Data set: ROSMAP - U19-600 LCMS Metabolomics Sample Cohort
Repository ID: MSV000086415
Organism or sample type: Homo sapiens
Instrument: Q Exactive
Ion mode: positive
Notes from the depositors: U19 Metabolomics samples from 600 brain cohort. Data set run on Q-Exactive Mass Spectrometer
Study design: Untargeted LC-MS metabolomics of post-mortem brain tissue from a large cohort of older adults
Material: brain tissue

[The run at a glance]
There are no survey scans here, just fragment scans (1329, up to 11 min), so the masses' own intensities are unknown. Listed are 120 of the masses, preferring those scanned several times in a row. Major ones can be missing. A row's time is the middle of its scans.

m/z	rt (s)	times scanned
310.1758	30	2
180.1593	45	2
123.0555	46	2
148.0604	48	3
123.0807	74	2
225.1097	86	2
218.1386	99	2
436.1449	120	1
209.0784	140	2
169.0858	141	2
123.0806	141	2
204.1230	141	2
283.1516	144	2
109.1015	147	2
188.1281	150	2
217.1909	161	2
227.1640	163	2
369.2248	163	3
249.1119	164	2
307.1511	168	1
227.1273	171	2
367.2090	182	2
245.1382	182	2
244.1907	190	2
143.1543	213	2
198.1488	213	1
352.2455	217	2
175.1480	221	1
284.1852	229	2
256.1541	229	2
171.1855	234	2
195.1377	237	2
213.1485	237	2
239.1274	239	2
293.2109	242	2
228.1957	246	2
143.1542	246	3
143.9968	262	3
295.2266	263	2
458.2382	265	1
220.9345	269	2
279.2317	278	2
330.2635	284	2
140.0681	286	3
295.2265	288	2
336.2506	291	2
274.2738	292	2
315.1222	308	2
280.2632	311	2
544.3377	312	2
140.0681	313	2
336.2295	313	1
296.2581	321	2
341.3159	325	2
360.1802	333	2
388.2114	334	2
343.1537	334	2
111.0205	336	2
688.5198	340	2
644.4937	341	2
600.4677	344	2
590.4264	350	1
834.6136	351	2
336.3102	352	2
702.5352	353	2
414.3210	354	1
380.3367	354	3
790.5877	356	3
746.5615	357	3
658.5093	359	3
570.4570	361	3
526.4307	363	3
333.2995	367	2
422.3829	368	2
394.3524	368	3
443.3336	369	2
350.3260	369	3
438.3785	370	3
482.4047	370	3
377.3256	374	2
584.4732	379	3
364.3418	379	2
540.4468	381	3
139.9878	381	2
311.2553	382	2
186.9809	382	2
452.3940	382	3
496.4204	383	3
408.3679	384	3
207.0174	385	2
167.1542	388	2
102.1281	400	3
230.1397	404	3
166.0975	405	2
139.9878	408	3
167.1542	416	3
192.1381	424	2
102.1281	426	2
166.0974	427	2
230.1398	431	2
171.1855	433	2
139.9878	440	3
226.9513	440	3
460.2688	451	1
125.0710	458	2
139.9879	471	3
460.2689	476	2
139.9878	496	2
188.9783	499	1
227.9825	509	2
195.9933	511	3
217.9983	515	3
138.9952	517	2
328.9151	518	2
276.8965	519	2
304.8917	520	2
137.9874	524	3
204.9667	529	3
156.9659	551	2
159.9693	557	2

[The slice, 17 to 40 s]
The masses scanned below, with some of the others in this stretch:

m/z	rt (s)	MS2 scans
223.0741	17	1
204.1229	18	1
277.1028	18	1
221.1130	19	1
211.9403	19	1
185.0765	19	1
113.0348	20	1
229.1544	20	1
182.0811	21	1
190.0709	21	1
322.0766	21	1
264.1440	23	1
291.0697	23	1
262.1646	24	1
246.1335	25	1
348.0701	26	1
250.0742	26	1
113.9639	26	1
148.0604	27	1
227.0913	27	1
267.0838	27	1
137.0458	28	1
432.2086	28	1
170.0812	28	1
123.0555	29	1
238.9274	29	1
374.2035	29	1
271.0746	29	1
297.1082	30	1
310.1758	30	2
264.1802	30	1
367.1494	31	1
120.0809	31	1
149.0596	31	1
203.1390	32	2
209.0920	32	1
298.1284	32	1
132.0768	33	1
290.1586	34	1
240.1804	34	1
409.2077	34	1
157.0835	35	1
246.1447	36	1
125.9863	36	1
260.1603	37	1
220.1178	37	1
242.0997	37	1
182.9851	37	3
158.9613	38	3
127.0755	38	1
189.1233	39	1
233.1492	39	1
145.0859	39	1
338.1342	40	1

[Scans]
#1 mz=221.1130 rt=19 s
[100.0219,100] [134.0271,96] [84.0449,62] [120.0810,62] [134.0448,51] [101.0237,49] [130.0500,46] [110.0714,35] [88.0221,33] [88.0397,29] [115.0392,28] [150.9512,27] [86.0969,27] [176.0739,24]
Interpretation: Ion formula probably C8H17N2O5+. This scan alone may not settle the call.

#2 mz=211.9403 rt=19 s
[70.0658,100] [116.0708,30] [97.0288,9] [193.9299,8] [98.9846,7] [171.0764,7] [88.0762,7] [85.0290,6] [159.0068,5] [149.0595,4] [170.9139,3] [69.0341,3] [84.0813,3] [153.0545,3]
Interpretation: No formula scored well. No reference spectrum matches.

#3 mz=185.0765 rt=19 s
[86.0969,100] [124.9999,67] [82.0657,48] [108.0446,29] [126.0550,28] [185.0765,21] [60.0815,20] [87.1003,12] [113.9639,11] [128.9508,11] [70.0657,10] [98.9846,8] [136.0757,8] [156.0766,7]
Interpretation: The ion is C5H15NO4P+. Likely class: Organonitrogen compounds. What was isolated is the M+1 isotope of that ion.

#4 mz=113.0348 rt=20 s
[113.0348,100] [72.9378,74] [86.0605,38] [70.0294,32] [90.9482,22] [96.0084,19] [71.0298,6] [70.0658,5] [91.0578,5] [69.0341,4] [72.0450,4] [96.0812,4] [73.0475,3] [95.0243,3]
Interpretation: Ion formula probably C4H5N2O2+.

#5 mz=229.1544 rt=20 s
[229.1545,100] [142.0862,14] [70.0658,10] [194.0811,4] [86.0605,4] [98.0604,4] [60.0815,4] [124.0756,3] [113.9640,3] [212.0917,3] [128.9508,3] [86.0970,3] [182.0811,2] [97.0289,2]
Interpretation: Likely Tmap, CC(C(=O)N1CCCC1C(=O)[O-])[N+](C)(C)C (C11H21N2O3, [M]+).
Assigned peaks: m/z 229.1545 C11H21N2O3+ (precursor) | m/z 142.0862 C7H12NO2+ (loss of C4H9NO) | m/z 124.0756 C7H10NO+ | m/z 98.0604 C5H8NO+ | m/z 97.0289 C5H5O2+ | m/z 86.0970 C5H12N+ | m/z 86.0605 C4H8NO+ | m/z 70.0658 C4H8N+ pyrrolinium (proline/pyrrolidine immonium) | m/z 60.0815 C3H10N+ protonated trimethylamine
Structure candidates for C11H20N2O3 [M]+, most likely first: 76% Tmap, CC(C(=O)N1CCCC1C(=O)[O-])[N+](C)(C)C | 24% not listed

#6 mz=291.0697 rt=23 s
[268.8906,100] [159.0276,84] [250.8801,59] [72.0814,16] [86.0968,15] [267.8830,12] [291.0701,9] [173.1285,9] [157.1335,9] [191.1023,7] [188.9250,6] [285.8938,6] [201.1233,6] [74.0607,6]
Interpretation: The ion is C10H12N4NaO5+. Much of the strong signal is not assigned to this ion.

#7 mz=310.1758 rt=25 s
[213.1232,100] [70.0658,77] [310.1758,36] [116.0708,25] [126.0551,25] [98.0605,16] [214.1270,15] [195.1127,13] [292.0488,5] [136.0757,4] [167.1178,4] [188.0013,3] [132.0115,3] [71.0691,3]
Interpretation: [M+H]+ of C15H23N3O4; probably Pro-Pro-Pro, O=C(O)C1CCCN1C(=O)C1CCCN1C(=O)C1CCCN1 or a near isomer. Likely class: Polypeptides.
Assigned peaks: m/z 310.1758 C15H24N3O4+ (precursor) | m/z 213.1232 C10H17N2O3+ (loss of C5H7NO) | m/z 195.1127 C10H15N2O2+ | m/z 167.1178 C9H15N2O+ | m/z 136.0757 C8H10NO+ | m/z 126.0551 C6H8NO2+ | m/z 116.0708 C5H10NO2+ | m/z 98.0605 C5H8NO+ | m/z 70.0658 C4H8N+

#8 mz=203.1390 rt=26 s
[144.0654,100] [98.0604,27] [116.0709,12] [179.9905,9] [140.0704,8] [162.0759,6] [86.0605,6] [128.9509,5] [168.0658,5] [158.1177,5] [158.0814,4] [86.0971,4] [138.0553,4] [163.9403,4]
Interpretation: Ion formula probably C9H19N2O3+.
Assigned peaks: m/z 158.1177 C8H16NO2+ (loss of CH3NO) | m/z 158.0814 C7H12NO3+ (loss of C2H7N) | m/z 144.0654 C6H10NO3+ (loss of C3H9N) | m/z 140.0704 C7H10NO2+ | m/z 116.0709 C5H10NO2+ (loss of C4H9NO) | m/z 98.0604 C5H8NO+ | m/z 86.0971 C5H12N+ | m/z 86.0605 C4H8NO+

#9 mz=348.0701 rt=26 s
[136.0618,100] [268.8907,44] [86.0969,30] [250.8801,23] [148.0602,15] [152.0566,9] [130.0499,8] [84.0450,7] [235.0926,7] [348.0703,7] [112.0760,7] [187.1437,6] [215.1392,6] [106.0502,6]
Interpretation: Tentatively adenosine 5'-monophosphate, Nc1ncnc2c1ncn2C1OC(COP(=O)(O)O)C(O)C1O or a related isomer (C10H14N5O7P, [M+H]+).
Assigned peaks: m/z 348.0703 C10H15N5O7P+ (precursor) | m/z 148.0602 C5H10NO4+ | m/z 136.0618 C5H6N5+ | m/z 130.0499 C5H8NO3+ | m/z 112.0760 C6H10NO+ | m/z 106.0502 C3H8NO3+ | m/z 86.0969 C5H12N+ | m/z 84.0450 C4H6NO+
Structure candidates for C10H14N5O7P [M+H]+, most likely first: 19% adenosine 5'-monophosphate, Nc1ncnc2c1ncn2C1OC(COP(=O)(O)O)C(O)C1O | 4% 7-(5-O-phosphono-ribofuranosyl)-7H-purin-2-amine, N=c1nc2ncn(C3OC(COP(=O)(O)O)C(O)C3O)c2c[nH]1 | 3% 3'-AMP, Nc1ncnc2c1ncn2C1OC(CO)C(OP(=O)(O)O)C1O | 74% not listed

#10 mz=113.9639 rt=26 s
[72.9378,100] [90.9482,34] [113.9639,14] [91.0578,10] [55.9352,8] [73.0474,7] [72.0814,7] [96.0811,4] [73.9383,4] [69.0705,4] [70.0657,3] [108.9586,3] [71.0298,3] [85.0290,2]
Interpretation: Reads as iron adduct ion (FeC2H4NO+).

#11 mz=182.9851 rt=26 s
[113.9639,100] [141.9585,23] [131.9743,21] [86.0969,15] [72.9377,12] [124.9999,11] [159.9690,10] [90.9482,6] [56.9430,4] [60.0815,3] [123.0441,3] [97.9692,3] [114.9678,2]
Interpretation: Likely inorganic or metal-containing ion.

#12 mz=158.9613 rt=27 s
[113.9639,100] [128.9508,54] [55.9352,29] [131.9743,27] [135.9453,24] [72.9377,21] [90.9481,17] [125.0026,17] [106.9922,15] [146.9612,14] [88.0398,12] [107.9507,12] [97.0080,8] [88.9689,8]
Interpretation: Likely salt cluster ion.

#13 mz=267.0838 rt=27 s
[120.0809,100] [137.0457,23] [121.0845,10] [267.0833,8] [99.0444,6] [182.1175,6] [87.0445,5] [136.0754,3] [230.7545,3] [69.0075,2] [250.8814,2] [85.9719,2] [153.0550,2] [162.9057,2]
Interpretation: Ranked ion formulas (unconfirmed): C9H11N6O4+, score 0.58. Top candidate: [M+H]+ of C9H10N6O4. Assuming C9H11N6O4+: fragments: 137.0457 C5H5N4O+, 99.0444 C5H7O2+, 87.0445 C4H7O2+. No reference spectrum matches.

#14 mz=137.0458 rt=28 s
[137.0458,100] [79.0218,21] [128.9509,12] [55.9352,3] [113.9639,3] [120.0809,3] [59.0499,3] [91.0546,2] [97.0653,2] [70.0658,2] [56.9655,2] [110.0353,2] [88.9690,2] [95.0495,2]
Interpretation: Ion C5H5N4O+, likely [M+H]+ of C5H4N4O; structure open.

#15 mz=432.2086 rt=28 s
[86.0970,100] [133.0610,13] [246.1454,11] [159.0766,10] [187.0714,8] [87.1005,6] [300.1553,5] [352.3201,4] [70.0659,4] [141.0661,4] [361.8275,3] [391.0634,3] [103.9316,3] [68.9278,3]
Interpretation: Ion formula probably C17H30N5O8+. The call may need more than this one scan.
Assigned peaks: m/z 300.1553 C13H22N3O5+ | m/z 246.1454 C10H20N3O4+ | m/z 187.0714 C7H11N2O4+ | m/z 159.0766 C6H11N2O3+ | m/z 133.0610 C4H9N2O3+ | m/z 86.0970 C5H12N+

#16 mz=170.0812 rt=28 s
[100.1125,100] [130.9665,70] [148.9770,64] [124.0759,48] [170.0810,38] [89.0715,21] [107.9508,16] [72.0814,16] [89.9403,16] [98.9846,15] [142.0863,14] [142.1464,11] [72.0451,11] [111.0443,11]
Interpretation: The ion is C8H12NO3+. This scan alone may not settle the call. Much of the strong signal is not assigned to this ion.

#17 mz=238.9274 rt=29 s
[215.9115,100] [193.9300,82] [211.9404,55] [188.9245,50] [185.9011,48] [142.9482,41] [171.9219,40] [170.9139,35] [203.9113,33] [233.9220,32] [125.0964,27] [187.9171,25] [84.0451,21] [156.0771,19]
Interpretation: Likely inorganic or metal-containing ion.

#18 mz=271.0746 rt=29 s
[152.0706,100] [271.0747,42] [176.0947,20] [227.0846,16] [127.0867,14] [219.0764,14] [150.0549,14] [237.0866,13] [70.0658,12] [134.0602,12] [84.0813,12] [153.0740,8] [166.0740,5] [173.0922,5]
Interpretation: Ion C11H15N2O4S+, likely [M+H]+ of C11H14N2O4S; structure open.
Assigned peaks: m/z 271.0747 C11H15N2O4S+ (precursor) | m/z 237.0866 C11H13N2O4+ (loss of H2S) | m/z 227.0846 C10H15N2O2S+ (loss of CO2) | m/z 219.0764 C11H11N2O3+ | m/z 176.0947 C10H12N2O+• | m/z 173.0922 C7H13N2O3+ (loss of C4H2OS) | m/z 152.0706 C8H10NO2+ | m/z 150.0549 C8H8NO2+ | m/z 134.0602 C8H8NO+ | m/z 127.0867 C6H11N2O+ | m/z 84.0813 C5H10N+ | m/z 70.0658 C4H8N+
Structure candidates for C11H14N2O4S [M+H]+, most likely first: 23% Cc1ncc(CO)c(C2NC(C(=O)O)CS2)c1O | 4% Cc1ncc(CO)c(C=NC(CS)C(=O)O)c1O (in silico) | 73% not listed

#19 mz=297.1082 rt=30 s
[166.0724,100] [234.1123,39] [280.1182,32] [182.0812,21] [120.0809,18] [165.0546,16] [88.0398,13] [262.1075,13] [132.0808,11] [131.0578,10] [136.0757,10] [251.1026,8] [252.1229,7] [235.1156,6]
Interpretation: The ion is C13H17N2O6+.

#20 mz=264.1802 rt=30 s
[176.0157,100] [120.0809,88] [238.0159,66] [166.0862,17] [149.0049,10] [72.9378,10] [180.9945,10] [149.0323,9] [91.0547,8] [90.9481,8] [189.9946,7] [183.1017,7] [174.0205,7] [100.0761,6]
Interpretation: Ion formula probably C12H26NO5+. The call may need more than this one scan. Much of the strong signal is not assigned to this ion.

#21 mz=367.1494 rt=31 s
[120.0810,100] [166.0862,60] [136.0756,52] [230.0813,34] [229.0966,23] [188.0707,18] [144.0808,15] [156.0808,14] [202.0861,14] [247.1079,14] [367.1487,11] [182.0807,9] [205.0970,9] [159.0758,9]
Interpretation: Ion C17H23N2O7+, likely [M+H]+ of C17H22N2O7; structure open.
Assigned peaks: m/z 367.1487 C17H23N2O7+ (precursor) | m/z 247.1079 C13H15N2O3+ | m/z 230.0813 C13H12NO3+ | m/z 229.0966 C13H13N2O2+ | m/z 205.0970 C11H13N2O2+ | m/z 202.0861 C12H12NO2+ | m/z 188.0707 C11H10NO2+ | m/z 182.0807 C9H12NO3+ | m/z 166.0862 C9H12NO2+ | m/z 159.0758 C6H11N2O3+ | m/z 156.0808 C11H10N+ | m/z 144.0808 C10H10N+ | m/z 136.0756 C8H10NO+ | m/z 120.0810 C8H10N+
Structure candidates for C17H22N2O7 [M+H]+, most likely first: 28% Tryptophan 2-C-mannoside, NC(Cc1c(C2OC(CO)C(O)C(O)C2O)[nH]c2ccccc12)C(=O)O | 7% 1-beta-D-Glucopyranosyl-L-tryptophan, NC(Cc1cn(C2OC(CO)C(O)C(O)C2O)c2ccccc12)C(=O)O | 65% not listed

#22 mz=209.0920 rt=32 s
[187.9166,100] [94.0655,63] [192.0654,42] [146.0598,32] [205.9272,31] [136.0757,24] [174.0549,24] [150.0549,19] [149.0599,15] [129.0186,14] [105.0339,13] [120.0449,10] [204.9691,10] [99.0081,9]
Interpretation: Kynurenine, Nc1ccccc1C(=O)CC(N)C(=O)O; C10H12N2O3, [M+H]+. No standard was run. Likely class: Organooxygen compounds.
Assigned peaks: m/z 192.0654 C10H10NO3+ (loss of NH3) | m/z 174.0549 C10H8NO2+ (loss of H2O + NH3) | m/z 150.0549 C8H8NO2+ (loss of C2H5NO) | m/z 149.0599 C9H9O2+ (loss of CH4N2O) | m/z 146.0598 C9H8NO+ (loss of CH5NO2) | m/z 136.0757 C8H10NO+ from *CC(=O)c1ccccc1N | m/z 120.0449 C7H6NO+ from *C(=O)c1ccccc1N | m/z 105.0339 C7H5O+ benzoyl | m/z 99.0081 C4H3O3+ | m/z 94.0655 C6H8N+ from *c1ccccc1N
Structure candidates for C10H12N2O3 [M+H]+, most likely first: 98% Kynurenine, Nc1ccccc1C(=O)CC(N)C(=O)O | 2% not listed

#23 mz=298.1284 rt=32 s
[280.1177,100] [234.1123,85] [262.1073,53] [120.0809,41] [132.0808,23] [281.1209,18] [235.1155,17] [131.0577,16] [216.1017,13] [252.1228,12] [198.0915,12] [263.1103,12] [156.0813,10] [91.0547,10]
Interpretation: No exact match. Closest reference: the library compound, O=CC(NC(Cc1ccccc1)C(=O)O)C(O)C(O)C(O)CO ([M+H]+ 328.1391), shifted by -30.0106 (-CH2O). Formula C14H19NO6, [M+H]+. Treat the relationship as a lead only.
Assigned peaks: m/z 280.1177 C14H18NO5+ (loss of H2O) | m/z 262.1073 C14H16NO4+ (loss of 2 H2O) | m/z 252.1228 C13H18NO4+ (loss of CH2O2) | m/z 234.1123 C13H16NO3+ (loss of CH2O2 + H2O) | m/z 216.1017 C13H14NO2+ | m/z 198.0915 C13H12NO+ | m/z 156.0813 C11H10N+ | m/z 132.0808 C9H10N+ | m/z 120.0809 C8H10N+ | m/z 91.0547 C7H7+

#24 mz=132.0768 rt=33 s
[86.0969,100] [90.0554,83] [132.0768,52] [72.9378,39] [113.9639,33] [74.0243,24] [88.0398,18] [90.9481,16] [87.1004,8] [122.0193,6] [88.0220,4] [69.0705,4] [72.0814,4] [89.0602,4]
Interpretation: The ion is C4H10N3O2+. Much of the strong signal is not assigned to this ion.

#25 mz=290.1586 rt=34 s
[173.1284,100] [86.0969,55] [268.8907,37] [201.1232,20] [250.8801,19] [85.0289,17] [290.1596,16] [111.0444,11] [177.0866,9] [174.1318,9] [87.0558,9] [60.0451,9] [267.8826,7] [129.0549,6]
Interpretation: Ion formula probably C13H24NO6+. Much of the strong signal is not assigned to this ion.

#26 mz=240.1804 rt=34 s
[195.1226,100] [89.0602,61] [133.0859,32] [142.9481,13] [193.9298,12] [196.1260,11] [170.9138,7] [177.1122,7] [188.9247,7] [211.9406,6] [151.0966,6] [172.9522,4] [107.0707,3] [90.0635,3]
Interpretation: Tentatively 3,6,9,12-Tetraoxatetradecan-1-ol, CCOCCOCCOCCOCCO (C10H22O5, [M+NH4]+). Likely class: Organooxygen compounds. This scan alone may not settle the call.
Assigned peaks: m/z 195.1226 C8H19O5+ (loss of C2H7N) | m/z 177.1122 C8H17O4+ | m/z 151.0966 C6H15O4+ (loss of C4H11NO) | m/z 89.0602 C4H9O2+
Structure candidates for C10H22O5 [M+NH4]+, most likely first: 55% 3,6,9,12-Tetraoxatetradecan-1-ol, CCOCCOCCOCCOCCO | 45% not listed

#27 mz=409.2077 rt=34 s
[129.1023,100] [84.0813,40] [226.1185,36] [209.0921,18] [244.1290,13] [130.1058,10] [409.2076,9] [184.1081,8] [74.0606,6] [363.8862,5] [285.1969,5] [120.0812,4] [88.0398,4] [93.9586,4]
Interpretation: [M+H]+ of C19H28N4O6; probably Asp-Lys-Phe, NCCCCC(NC(=O)C(N)CC(=O)O)C(=O)NC(Cc1ccccc1)C(=O)O or a near isomer. Likely class: Polypeptides.
Assigned peaks: m/z 409.2076 C19H29N4O6+ (precursor) | m/z 285.1969 C18H25N2O+ | m/z 244.1290 C10H18N3O4+ | m/z 226.1185 C10H16N3O3+ | m/z 209.0921 C10H13N2O3+ | m/z 184.1081 C8H14N3O2+ | m/z 129.1023 C6H13N2O+ | m/z 120.0812 C8H10N+ | m/z 88.0398 C3H6NO2+ | m/z 84.0813 C5H10N+ | m/z 74.0606 C3H8NO+

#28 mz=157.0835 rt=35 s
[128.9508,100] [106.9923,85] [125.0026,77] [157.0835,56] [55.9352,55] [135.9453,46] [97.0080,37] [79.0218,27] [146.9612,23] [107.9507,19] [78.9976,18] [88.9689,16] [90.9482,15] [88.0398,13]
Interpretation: Ion formula probably C6H14NaO3+. Another ion of the same compound would help confirm this. Much of the strong signal is not assigned to this ion.

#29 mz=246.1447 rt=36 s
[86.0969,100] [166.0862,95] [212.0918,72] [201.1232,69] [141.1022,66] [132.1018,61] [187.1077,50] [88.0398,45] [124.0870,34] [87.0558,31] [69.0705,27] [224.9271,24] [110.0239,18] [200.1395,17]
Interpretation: Ion C10H20N3O4+, likely [M+H]+ of C10H19N3O4; structure open. Likely class: Carboxylic acids and derivatives.
Assigned peaks: m/z 201.1232 C9H17N2O3+ (loss of CH3NO) | m/z 200.1395 C9H18N3O2+ (loss of CH2O2) | m/z 187.1077 C8H15N2O3+ (loss of C2H5NO) | m/z 166.0862 C9H12NO2+ | m/z 141.1022 C7H13N2O+ | m/z 132.1018 C6H14NO2+ | m/z 124.0870 C6H10N3+ | m/z 110.0239 C5H4NO2+ | m/z 88.0398 C3H6NO2+ | m/z 87.0558 C3H7N2O+ | m/z 86.0969 C5H12N+ | m/z 69.0705 C5H9+
Structure candidates for C10H19N3O4 [M+H]+, most likely first: 12% Asn-Leu, CC(C)CC(NC(=O)C(N)CC(N)=O)C(=O)O | 4% Asparaginyl-Isoleucine, CCC(C)C(NC(=O)C(N)CC(N)=O)C(=O)O | 84% not listed

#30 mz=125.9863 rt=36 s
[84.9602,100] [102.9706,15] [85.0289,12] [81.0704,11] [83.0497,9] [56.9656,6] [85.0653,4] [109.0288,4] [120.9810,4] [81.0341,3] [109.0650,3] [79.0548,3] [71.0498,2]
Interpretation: Reads as calcium adduct ion (CaC3H4NO2+).

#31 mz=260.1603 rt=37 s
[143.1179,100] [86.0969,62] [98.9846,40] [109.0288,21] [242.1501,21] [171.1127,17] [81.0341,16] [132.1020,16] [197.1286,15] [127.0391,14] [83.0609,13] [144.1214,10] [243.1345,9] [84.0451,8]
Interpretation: Ion C11H22N3O4+, likely [M+H]+ of C11H21N3O4; structure open.
Assigned peaks: m/z 243.1345 C11H19N2O4+ (loss of NH3) | m/z 242.1501 C11H20N3O3+ (loss of H2O) | m/z 197.1286 C10H17N2O2+ (loss of CH5NO2) | m/z 171.1127 C8H15N2O2+ (loss of C3H7NO2) | m/z 143.1179 C7H15N2O+ | m/z 132.1020 C6H14NO2+ | m/z 127.0391 C6H7O3+ | m/z 109.0288 C6H5O2+ | m/z 86.0969 C5H12N+ | m/z 84.0451 C4H6NO+ | m/z 83.0609 C4H7N2+ | m/z 81.0341 C5H5O+

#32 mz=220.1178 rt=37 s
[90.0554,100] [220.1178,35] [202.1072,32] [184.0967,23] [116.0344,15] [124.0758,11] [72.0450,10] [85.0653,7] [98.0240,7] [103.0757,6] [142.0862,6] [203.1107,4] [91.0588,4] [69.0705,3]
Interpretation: pantothenic acid, C9H17NO5, [M+H]+, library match (level 2). SMILES CC(C)(CO)C(O)C(=O)NCCC(=O)O. Belongs to Organooxygen compounds.
Assigned peaks: m/z 220.1178 C9H18NO5+ (precursor) | m/z 202.1072 C9H16NO4+ (loss of H2O) | m/z 184.0967 C9H14NO3+ (loss of 2 H2O) | m/z 142.0862 C7H12NO2+ (loss of C2H6O3) | m/z 124.0758 C7H10NO+ | m/z 116.0344 C4H6NO3+ from *C(=O)NCCC(=O)O | m/z 103.0757 C5H11O2+ from *C(O)C(C)(C)CO | m/z 98.0240 C4H4NO2+ | m/z 90.0554 C3H8NO2+ | m/z 85.0653 C5H9O+ | m/z 72.0450 C3H6NO+ | m/z 69.0705 C5H9+

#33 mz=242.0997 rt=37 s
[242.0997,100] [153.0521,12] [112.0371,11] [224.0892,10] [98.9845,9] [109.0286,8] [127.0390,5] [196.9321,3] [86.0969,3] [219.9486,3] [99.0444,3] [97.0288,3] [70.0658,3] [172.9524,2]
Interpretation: Elutes with scan 32, and the two masses fit one molecule, C9H17NO5, as [M+H]+ there and [M+Na]+ here. Likely pantothenic acid, CC(C)(CO)C(O)C(=O)NCCC(=O)O (C9H17NO5, [M+Na]+).
Assigned peaks: m/z 242.0997 C9H17NNaO5+ (precursor) | m/z 224.0892 C9H15NNaO4+ (loss of H2O) | m/z 153.0521 C6H10NaO3+ (loss of C3H7NO2) | m/z 127.0390 C6H7O3+ | m/z 112.0371 C3H7NNaO2+ | m/z 109.0286 C6H5O2+ | m/z 99.0444 C5H7O2+ | m/z 97.0288 C5H5O2+ | m/z 86.0969 C5H12N+ | m/z 70.0658 C4H8N+
Structure candidates for C9H17NO5 [M+Na]+, most likely first: 78% pantothenic acid, CC(C)(CO)C(O)C(=O)NCCC(=O)O | 22% not listed

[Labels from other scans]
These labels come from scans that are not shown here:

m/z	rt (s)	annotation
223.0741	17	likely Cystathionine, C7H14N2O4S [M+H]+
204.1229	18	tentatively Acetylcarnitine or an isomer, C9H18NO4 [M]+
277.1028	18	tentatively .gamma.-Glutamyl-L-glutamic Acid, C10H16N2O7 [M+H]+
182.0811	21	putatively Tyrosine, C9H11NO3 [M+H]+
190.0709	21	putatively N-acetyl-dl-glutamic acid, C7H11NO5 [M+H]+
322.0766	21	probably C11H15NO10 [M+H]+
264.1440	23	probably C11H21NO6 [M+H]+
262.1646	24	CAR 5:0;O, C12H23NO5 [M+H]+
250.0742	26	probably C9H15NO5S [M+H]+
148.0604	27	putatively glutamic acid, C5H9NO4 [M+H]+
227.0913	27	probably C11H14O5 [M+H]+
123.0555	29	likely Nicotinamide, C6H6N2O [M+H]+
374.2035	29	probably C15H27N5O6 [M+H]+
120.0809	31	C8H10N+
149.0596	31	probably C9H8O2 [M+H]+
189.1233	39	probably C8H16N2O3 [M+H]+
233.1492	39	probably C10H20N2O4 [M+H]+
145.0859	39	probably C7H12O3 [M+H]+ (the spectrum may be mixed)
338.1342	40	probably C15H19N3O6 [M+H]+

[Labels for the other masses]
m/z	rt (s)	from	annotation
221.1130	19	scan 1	tentatively C8H17N2O5+
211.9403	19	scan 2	not assigned
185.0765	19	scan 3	perhaps an isotope peak of C5H15NO4P+
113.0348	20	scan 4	tentatively C4H5N2O2+
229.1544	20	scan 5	likely Tmap, C11H21N2O3 [M]+
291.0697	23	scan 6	probably C10H12N4NaO5+ (the spectrum may be mixed)
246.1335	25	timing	probably [M+H-H2O]+ of the molecule that gives 264.1440 (C11H21NO6)
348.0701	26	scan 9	tentatively adenosine 5'-monophosphate or an isomer, C10H14N5O7P [M+H]+
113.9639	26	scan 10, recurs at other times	probably an iron adduct ion (perhaps background, or a peak's tail)
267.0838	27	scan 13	not assigned
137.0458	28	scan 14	probably C5H4N4O [M+H]+
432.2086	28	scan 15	tentatively C17H30N5O8+
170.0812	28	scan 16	probably C8H12NO3+ (the spectrum may be mixed)
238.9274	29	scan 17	probably an inorganic or metal-containing ion
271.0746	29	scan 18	probably C11H14N2O4S [M+H]+
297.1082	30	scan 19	probably C13H17N2O6+
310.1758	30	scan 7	likely Pro-Pro-Pro or an isomer, C15H23N3O4 [M+H]+
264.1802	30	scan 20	tentatively C12H26NO5+ (the spectrum may be mixed)
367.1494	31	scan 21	probably C17H22N2O7 [M+H]+
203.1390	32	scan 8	tentatively C9H19N2O3+
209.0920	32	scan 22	Kynurenine, C10H12N2O3 [M+H]+
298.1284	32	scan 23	probably C14H19NO6 [M+H]+
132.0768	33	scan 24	probably C4H10N3O2+ (the spectrum may be mixed)
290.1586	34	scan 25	tentatively C13H24NO6+ (the spectrum may be mixed)
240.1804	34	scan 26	tentatively 3,6,9,12-Tetraoxatetradecan-1-ol, C10H22O5 [M+NH4]+, usually a lab contaminant
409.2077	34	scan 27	likely Asp-Lys-Phe or an isomer, C19H28N4O6 [M+H]+
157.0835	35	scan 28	tentatively C6H14NaO3+ (the spectrum may be mixed)
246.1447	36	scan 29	probably C10H19N3O4 [M+H]+
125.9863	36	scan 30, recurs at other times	probably a calcium adduct ion (perhaps background, or a peak's tail)
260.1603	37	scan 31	probably C11H21N3O4 [M+H]+
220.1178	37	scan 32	putatively pantothenic acid, C9H17NO5 [M+H]+
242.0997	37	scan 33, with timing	probably [M+Na]+ of the molecule that gives 220.1178 (putatively pantothenic acid)
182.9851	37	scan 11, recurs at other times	probably an inorganic or metal-containing ion (perhaps background, or a peak's tail)
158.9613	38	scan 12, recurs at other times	probably a salt cluster ion (perhaps background, or a peak's tail)
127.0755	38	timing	probably [M+H-H2O]+ of the molecule that gives 145.0859 (C7H12O3)

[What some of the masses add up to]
- At 23 s, 2 masses probably come from one molecule, C11H21NO6: 264.1440 [M+H]+ and 246.1335 [M+H-H2O]+.
- At 37 s, 2 masses probably come from one molecule, putatively pantothenic acid (C9H17NO5): 220.1178 [M+H]+ and 242.0997 [M+Na]+.
- At 39 s, 2 masses probably come from one molecule, C7H12O3: 145.0859 [M+H]+ and 127.0755 [M+H-H2O]+.